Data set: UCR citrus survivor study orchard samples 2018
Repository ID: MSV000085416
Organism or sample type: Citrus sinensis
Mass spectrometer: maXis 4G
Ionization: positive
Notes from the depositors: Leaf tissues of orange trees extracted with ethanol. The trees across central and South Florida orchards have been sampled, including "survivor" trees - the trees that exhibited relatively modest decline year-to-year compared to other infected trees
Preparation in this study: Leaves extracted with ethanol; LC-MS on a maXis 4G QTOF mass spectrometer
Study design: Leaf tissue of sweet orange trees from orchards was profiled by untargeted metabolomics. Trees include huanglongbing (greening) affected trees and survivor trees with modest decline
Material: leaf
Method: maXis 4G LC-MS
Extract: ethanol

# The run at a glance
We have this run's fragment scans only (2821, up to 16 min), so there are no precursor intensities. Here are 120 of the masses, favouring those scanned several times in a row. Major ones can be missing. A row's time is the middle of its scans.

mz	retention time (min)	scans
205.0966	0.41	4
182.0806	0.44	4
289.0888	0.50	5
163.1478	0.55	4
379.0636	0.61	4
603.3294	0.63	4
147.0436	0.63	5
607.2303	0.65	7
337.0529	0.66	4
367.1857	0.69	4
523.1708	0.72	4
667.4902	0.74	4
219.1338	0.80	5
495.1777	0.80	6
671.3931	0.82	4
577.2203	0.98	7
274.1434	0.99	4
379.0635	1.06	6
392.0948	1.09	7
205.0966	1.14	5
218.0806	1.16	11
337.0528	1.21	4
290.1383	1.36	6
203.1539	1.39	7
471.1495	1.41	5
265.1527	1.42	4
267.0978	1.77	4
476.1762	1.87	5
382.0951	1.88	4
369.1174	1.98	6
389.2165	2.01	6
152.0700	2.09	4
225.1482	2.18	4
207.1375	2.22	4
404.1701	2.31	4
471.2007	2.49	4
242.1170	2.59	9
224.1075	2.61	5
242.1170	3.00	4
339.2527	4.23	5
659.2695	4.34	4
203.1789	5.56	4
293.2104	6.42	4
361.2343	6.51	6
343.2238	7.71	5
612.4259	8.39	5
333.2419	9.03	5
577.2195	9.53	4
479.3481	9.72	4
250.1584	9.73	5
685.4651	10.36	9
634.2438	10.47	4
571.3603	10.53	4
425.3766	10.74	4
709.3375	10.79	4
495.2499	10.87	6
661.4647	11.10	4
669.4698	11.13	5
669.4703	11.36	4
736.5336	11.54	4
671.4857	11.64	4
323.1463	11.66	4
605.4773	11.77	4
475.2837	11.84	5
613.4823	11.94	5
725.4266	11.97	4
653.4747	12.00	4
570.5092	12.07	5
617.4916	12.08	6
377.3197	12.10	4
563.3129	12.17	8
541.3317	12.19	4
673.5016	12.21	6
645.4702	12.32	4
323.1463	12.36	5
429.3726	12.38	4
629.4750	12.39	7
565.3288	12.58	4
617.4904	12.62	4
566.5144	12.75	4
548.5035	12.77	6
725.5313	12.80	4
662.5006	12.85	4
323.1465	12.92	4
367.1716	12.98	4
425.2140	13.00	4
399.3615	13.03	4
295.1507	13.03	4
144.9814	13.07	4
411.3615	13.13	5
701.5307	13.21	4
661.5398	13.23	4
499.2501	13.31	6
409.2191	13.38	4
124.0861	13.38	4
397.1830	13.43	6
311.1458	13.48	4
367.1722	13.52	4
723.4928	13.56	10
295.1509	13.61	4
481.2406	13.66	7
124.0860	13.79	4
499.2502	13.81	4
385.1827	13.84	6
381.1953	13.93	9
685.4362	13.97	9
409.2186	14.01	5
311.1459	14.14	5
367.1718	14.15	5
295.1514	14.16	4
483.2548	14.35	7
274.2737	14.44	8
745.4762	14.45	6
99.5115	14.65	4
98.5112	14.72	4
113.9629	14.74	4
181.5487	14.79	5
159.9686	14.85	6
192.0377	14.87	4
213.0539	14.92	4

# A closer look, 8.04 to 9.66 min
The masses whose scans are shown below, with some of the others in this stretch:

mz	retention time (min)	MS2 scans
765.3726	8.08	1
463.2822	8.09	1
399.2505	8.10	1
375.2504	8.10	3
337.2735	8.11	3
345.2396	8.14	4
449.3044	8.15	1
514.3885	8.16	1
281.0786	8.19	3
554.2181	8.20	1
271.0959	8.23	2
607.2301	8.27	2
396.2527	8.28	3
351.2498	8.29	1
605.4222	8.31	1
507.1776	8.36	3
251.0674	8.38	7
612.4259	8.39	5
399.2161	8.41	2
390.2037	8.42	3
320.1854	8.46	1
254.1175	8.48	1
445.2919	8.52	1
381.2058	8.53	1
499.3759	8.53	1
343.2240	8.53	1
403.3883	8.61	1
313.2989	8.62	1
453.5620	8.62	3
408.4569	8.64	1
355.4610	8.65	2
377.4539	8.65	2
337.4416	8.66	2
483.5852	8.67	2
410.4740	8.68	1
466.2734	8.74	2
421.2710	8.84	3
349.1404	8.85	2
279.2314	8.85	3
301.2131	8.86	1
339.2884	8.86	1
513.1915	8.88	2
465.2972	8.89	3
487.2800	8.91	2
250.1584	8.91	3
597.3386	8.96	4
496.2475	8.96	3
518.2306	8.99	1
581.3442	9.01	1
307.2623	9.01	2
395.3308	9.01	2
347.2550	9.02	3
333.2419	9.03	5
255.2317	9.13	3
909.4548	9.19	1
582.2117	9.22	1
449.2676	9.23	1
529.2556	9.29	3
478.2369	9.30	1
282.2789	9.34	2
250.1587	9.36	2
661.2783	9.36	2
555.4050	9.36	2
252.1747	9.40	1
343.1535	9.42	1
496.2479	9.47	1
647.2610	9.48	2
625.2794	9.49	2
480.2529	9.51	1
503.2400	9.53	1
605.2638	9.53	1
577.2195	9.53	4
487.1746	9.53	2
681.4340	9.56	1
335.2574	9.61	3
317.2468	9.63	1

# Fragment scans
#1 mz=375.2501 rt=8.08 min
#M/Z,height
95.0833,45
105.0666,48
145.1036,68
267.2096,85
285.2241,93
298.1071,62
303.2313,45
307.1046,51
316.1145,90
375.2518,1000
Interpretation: No confident formula. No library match.

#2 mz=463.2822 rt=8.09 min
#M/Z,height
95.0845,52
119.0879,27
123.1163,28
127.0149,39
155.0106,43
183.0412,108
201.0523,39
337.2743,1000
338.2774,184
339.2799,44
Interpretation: Composition C23H44O7P+; not identified further. This scan alone may not settle the call.

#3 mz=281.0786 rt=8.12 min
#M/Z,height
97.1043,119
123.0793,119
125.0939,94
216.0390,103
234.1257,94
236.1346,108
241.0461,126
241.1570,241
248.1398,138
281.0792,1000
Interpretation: Tentative composition C15H14NaO4+. This scan alone may not settle the call.

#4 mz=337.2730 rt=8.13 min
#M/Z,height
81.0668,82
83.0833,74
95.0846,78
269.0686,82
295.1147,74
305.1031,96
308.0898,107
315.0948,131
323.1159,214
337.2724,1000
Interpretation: Tentative composition C21H37O3+.

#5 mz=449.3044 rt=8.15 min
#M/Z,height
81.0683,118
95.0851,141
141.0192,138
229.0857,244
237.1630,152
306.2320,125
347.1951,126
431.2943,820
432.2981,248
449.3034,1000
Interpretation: Tentative composition C30H41O3+.
Peak formulas, by exact mass:
  95.0851 C7H11+
  229.0857 C14H13O3+
  237.1630 C18H21+
  306.2320 C23H30+•
  431.2943 C30H39O2+ (loss of H2O)
  449.3034 C30H41O3+ (precursor)

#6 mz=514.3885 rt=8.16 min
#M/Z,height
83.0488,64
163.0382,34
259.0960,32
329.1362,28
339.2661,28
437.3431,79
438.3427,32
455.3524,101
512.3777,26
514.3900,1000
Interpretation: By mass alone: 83.0488 C5H7O+. No confident formula. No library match.

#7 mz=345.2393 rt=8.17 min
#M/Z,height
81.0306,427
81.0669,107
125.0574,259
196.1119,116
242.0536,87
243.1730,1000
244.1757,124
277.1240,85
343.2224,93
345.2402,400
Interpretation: C20H34NaO3+; most likely C20H34O3 as [M+Na]+. No structure assigned.
Peak formulas, by exact mass:
  81.0306 C3H6NaO+
  125.0574 C5H10NaO2+
  243.1730 C17H23O+
  345.2402 C20H34NaO3+ (precursor)
Structure candidates for C20H34O3 [M+Na]+, most likely first:
  CC(C)CC(=O)OC1CC2(C)OC(C)(C)C1CC1C(C)CCC12, p=11%
  CC1=CCC2(C)CCC(O)(C(C)C)C2C(OC(=O)CC(C)C)C1, p=5%
  CCC(C)C(=O)OC(C)(C)C12CC3CC(C1)C(C(C)(C)O)(C3)C2, p=4%
  not listed, p=80%

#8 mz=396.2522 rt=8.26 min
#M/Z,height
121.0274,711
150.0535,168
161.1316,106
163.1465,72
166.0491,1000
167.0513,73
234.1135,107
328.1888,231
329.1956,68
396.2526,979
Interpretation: Tentative composition C25H34NO3+.
Peak formulas, by exact mass:
  121.0274 C7H5O2+
  150.0535 C8H8NO2+
  161.1316 C12H17+
  163.1465 C12H19+
  166.0491 C8H8NO3+
  328.1888 C20H26NO3+ (loss of C5H8)
  396.2526 C25H34NO3+ (precursor)

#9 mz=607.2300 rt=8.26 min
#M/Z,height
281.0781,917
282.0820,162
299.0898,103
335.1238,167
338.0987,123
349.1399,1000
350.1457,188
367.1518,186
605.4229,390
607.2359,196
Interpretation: Tentative composition C35H36NaO8+.
Peak formulas, by exact mass:
  281.0781 C15H14NaO4+
  299.0898 C17H15O5+
  335.1238 C19H20NaO4+
  338.0987 C16H18O8+•
  349.1399 C20H22NaO4+
  367.1518 C22H23O5+

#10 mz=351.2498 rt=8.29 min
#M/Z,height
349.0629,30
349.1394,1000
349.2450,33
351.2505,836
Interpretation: Tentative composition C19H36NaO4+. Another ion of the same compound would help confirm this.

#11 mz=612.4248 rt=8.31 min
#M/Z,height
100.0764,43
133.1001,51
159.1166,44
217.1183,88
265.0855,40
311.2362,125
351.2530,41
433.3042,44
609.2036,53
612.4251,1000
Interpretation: Tentative composition C37H58NO6+.

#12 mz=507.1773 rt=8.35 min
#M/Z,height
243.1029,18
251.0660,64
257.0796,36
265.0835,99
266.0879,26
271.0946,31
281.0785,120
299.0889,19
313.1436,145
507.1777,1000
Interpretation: Tentative composition C30H28NaO6+.
Peak formulas, by exact mass:
  251.0660 C14H12NaO3+
  257.0796 C15H13O4+
  271.0946 C16H15O4+
  507.1777 C30H28NaO6+ (precursor)

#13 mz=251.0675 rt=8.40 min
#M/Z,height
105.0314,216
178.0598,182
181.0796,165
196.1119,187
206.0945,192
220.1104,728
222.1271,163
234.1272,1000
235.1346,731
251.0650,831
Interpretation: No confident formula. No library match.

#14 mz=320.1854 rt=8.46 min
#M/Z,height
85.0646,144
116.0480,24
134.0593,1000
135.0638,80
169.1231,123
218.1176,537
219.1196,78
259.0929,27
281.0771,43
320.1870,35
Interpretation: Tentative composition C18H26NO4+.
Peak formulas, by exact mass:
  85.0646 C5H9O+
  134.0593 C8H8NO+
  218.1176 C13H16NO2+
  320.1870 C18H26NO4+ (precursor)

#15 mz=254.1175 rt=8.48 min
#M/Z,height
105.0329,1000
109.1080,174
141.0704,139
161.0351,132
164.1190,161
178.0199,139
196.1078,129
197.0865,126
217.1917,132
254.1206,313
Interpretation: Composition C16H16NO2+; not identified further. This scan alone may not settle the call.

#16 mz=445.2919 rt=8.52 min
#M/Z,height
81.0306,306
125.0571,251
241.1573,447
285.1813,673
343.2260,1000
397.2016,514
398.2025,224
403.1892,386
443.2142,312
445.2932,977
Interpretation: No confident formula. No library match.

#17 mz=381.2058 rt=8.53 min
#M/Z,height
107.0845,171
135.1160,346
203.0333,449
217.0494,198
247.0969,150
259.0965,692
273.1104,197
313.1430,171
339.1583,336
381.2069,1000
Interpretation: Precursor loses C3H6 to 339.1583, C5H8 to 313.1430. By mass alone: 135.1160 C10H15+, 107.0845 C8H11+. Formula candidates: C24H29O4+, score 0.46. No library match.

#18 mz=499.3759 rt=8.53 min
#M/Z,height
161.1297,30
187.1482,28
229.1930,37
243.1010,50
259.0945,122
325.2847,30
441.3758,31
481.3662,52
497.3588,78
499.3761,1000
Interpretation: Tentative composition C32H51O4+.
Peak formulas, by exact mass:
  187.1482 C14H19+
  229.1930 C17H25+
  243.1010 C15H15O3+
  259.0945 C15H15O4+
  481.3662 C32H49O3+ (loss of H2O)
  499.3761 C32H51O4+ (precursor)
Structure candidates for C32H50O4 [M+H]+, most likely first:
  Echinodol, CC(=O)OC1C(C=C(C)C)OC2CC3(C)C4=C(CCC3(C)C2C1C)C1(C)CCC(O)C(C)(C)C1CC4, p=15%
  not listed, p=85%

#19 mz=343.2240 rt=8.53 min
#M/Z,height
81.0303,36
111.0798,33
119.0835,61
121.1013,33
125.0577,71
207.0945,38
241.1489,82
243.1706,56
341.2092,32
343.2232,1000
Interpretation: Tentative composition C20H32NaO3+. This scan alone may not settle the call.
Peak formulas, by exact mass:
  81.0303 C3H6NaO+
  111.0798 C7H11O+
  121.1013 C9H13+
  125.0577 C5H10NaO2+
  243.1706 C15H24NaO+
  343.2232 C20H32NaO3+ (precursor)

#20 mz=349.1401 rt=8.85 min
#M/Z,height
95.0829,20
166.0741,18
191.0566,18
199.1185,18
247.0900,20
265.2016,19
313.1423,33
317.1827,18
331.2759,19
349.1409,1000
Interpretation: Tentative composition C20H22NaO4+.

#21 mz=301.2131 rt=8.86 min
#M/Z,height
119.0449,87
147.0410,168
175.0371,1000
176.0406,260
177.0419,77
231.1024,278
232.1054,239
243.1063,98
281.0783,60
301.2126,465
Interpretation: Composition C18H30NaO2+; not identified further. Another ion of the same compound would help confirm this. Some main peaks are unassigned, so the spectrum may be mixed.

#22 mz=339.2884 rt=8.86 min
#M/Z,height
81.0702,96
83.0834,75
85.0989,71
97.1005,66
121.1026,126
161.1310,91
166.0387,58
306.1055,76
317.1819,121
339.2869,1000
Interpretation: Tentative composition C21H39O3+.

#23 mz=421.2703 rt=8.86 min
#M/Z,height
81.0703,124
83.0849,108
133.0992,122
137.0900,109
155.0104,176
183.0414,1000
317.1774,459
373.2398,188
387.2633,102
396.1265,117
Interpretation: Tentative composition C21H42O6P+. This scan alone may not settle the call.
Peak formulas, by exact mass:
  81.0703 C6H9+
  83.0849 C6H11+
  155.0104 C3H8O5P+
  183.0414 C5H12O5P+
Structure candidates for C21H41O6P [M+H]+, most likely first:
  CCCCCCCCCCCCCCCC(=O)OC=CCOP(=O)(O)OCC, p=15%
  CCCCCCCC=CCCCCCCCCC1OCC(COP(=O)(O)O)O1, p=9%
  CPA(18:0/0:0), CCCCCCCCCCCCCCCCCC(=O)OCC1COP(=O)(O)O1, p=8%
  CCCCCCCCC=CCCCCCCCC1OCC(COP(=O)(O)O)O1, p=5%
  not listed, p=63%

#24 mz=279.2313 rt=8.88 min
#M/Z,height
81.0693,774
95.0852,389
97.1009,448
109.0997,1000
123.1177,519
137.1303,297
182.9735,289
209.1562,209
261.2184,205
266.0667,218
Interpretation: By mass alone: 97.1009 C7H13+, 95.0852 C7H11+, 81.0693 C6H9+. No confident formula. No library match.

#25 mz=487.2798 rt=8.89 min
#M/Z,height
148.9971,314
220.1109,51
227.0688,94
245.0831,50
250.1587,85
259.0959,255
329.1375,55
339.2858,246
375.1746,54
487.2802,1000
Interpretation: No confident formula. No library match.

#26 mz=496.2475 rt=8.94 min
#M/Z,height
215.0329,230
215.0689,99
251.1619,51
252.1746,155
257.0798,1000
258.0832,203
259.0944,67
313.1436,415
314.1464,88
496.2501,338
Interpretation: Tentative composition C32H34NO4+.
Peak formulas, by exact mass:
  215.0329 C12H7O4+
  215.0689 C13H11O3+
  251.1619 C15H23O3+
  252.1746 C18H22N+
  257.0798 C15H13O4+
  259.0944 C15H15O4+
  313.1436 C22H19NO+•
  496.2501 C32H34NO4+ (precursor)

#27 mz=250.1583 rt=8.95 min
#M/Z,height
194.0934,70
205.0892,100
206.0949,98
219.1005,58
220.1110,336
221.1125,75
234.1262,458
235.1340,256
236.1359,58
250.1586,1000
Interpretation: C18H20N+; most likely C18H19N as [M+H]+. No structure assigned. This scan alone may not settle the call.
Peak formulas, by exact mass:
  206.0949 C15H12N+ (loss of C3H8)
  220.1110 C16H14N+ (loss of C2H6)
  234.1262 C17H16N+ (loss of CH4)
  235.1340 C17H17N+•
  250.1586 C18H20N+ (precursor)

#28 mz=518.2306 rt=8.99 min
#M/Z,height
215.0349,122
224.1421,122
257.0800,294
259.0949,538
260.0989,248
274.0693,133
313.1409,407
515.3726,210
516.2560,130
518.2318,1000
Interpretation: Formula candidates: C26H36N3O6S+, score 0.12. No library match.

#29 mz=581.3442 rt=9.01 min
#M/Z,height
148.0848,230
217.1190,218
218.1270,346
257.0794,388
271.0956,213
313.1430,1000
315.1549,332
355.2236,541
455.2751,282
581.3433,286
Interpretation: No confident formula. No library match.

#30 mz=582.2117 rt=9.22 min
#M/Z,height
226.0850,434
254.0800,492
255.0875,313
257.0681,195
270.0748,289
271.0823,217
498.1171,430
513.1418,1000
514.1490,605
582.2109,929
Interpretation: Tentative composition C34H32NO8+.
Peak formulas, by exact mass:
  226.0850 C14H12NO2+
  254.0800 C15H12NO3+
  255.0875 C15H13NO3+•
  257.0681 C14H11NO4+•
  270.0748 C15H12NO4+
  271.0823 C15H13NO4+•
  498.1171 C28H20NO8+ (loss of C6H12)
  513.1418 C29H23NO8+•
  514.1490 C29H24NO8+ (loss of C5H8)
  582.2109 C34H32NO8+ (precursor)

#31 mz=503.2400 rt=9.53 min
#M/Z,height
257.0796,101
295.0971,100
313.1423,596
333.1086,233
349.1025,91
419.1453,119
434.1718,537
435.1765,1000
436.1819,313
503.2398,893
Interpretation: Tentative composition C29H36NaO6+.
Peak formulas, by exact mass:
  257.0796 C15H13O4+
  313.1423 C19H21O4+
  333.1086 C19H18NaO4+
  349.1025 C19H18NaO5+
  419.1453 C23H24NaO6+ (loss of C6H12)
  435.1765 C24H28NaO6+ (loss of C5H8)
  503.2398 C29H36NaO6+ (precursor)

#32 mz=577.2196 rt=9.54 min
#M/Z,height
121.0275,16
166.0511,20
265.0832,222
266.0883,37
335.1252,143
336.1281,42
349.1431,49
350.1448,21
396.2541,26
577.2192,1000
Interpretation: C34H34NaO7+; most likely C34H34O7 as [M+Na]+. No structure assigned. Class: Coumarins and derivatives.
Peak formulas, by exact mass:
  121.0275 C7H5O2+
  265.0832 C15H14NaO3+
  349.1431 C22H21O4+
  577.2192 C34H34NaO7+ (precursor)
Structure candidates for C34H34O7 [M+Na]+, most likely first:
  C=CC(C)(C)c1c2c3c(c4ccc(=O)oc14)OC(C)(C=Cc1c(OC)ccc4ccc(=O)oc14)CC3CC(C)(C)O2, p=12%
  C=CC(C)(C)c1c2c3c(c4ccc(=O)oc14)OC(C)(C=Cc1cc4ccc(=O)oc4cc1OC)CC3CC(C)(C)O2 (in silico), p=7%
  not listed, p=81%

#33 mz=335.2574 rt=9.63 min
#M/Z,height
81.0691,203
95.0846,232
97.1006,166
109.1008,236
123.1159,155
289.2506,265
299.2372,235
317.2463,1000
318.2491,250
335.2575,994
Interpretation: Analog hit: 5-[(8aS)-2,5,5,8a-tetramethyl-3-oxo-4a,6,7,8-tetrahydro-4H-naphthalen-1-yl]-3-methylpentanoic acid | CC1=C(CCC(C)CC(=O)O)C2(C)CCCC(C)(C)C2CC1=O | [M+H]+ | delta +14.0157 | +CH2. Likely C21H34O3, observed as [M+H]+. The link is tentative.
Peak formulas, by exact mass:
  81.0691 C6H9+
  95.0846 C7H11+
  97.1006 C7H13+
  109.1008 C8H13+
  123.1159 C9H15+
  289.2506 C20H33O+ (loss of CH2O2)
  317.2463 C21H33O2+ (loss of H2O)
  335.2575 C21H35O3+ (precursor)

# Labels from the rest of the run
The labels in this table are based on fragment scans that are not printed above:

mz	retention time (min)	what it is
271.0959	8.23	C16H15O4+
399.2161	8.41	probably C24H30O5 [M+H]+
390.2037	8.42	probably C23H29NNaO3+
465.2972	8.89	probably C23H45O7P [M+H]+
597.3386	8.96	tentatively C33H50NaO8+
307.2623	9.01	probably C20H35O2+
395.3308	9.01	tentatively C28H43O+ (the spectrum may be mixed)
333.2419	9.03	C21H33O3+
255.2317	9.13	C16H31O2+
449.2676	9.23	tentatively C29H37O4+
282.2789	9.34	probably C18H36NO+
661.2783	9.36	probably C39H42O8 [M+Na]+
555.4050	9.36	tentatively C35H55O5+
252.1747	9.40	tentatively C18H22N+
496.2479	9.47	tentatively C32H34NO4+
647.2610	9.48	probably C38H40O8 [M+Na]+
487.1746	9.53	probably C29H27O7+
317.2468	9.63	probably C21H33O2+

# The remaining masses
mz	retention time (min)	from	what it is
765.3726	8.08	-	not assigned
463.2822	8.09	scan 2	probably C23H44O7P+
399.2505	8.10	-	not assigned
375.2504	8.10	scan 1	not assigned
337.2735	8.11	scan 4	tentatively C21H37O3+
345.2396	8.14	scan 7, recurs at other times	probably C20H34O3 [M+Na]+ (perhaps background, or a peak's tail)
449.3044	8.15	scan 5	tentatively C30H41O3+
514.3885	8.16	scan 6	not assigned
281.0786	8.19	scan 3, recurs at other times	tentatively C15H14NaO4+ (perhaps background, or a peak's tail)
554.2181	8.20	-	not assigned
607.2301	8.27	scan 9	tentatively C35H36NaO8+
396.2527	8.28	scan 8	tentatively C25H34NO3+
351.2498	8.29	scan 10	tentatively C19H36NaO4+
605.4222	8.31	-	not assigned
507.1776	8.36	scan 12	tentatively C30H28NaO6+
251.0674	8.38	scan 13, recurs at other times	not assigned (perhaps background, or a peak's tail)
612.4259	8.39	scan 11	tentatively C37H58NO6+
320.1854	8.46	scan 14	tentatively C18H26NO4+
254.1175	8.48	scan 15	probably C16H16NO2+
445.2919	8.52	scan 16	not assigned
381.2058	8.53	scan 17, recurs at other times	not assigned (perhaps background, or a peak's tail)
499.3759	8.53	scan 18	tentatively C32H51O4+
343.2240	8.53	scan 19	tentatively C20H32NaO3+
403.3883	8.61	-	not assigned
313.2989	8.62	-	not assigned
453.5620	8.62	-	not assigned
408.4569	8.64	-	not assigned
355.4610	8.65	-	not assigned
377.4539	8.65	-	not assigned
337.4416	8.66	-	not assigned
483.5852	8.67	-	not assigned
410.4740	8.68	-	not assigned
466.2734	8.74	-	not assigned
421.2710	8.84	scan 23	tentatively C21H42O6P+
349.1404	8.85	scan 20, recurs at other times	tentatively C20H22NaO4+ (perhaps background, or a peak's tail)
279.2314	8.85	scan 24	not assigned
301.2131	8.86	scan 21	probably C18H30NaO2+ (the spectrum may be mixed)
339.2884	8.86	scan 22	tentatively C21H39O3+
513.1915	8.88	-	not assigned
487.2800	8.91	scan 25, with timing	probably [M+Na]+ of the molecule that gives 465.2972 (C23H45O7P)
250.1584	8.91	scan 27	probably C18H19N [M+H]+
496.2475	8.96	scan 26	tentatively C32H34NO4+
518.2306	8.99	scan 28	not assigned
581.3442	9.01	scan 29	not assigned
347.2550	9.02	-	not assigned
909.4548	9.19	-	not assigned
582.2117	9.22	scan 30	tentatively C34H32NO8+
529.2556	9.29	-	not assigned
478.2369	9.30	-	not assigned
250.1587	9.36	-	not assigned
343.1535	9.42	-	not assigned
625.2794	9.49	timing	probably [M+H]+ of the molecule that gives 647.2610 (C38H40O8)
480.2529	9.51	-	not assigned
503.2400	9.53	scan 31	tentatively C29H36NaO6+
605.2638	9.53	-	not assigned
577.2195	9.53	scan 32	probably C34H34O7 [M+Na]+
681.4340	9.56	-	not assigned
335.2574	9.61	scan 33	probably C21H34O3 [M+H]+

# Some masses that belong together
- At 8.89 min, 2 masses probably come from one molecule, C23H45O7P: 465.2972 [M+H]+ and 487.2800 [M+Na]+.
- At 9.48 min, 2 masses probably come from one molecule, C38H40O8: 647.2610 [M+Na]+ and 625.2794 [M+H]+.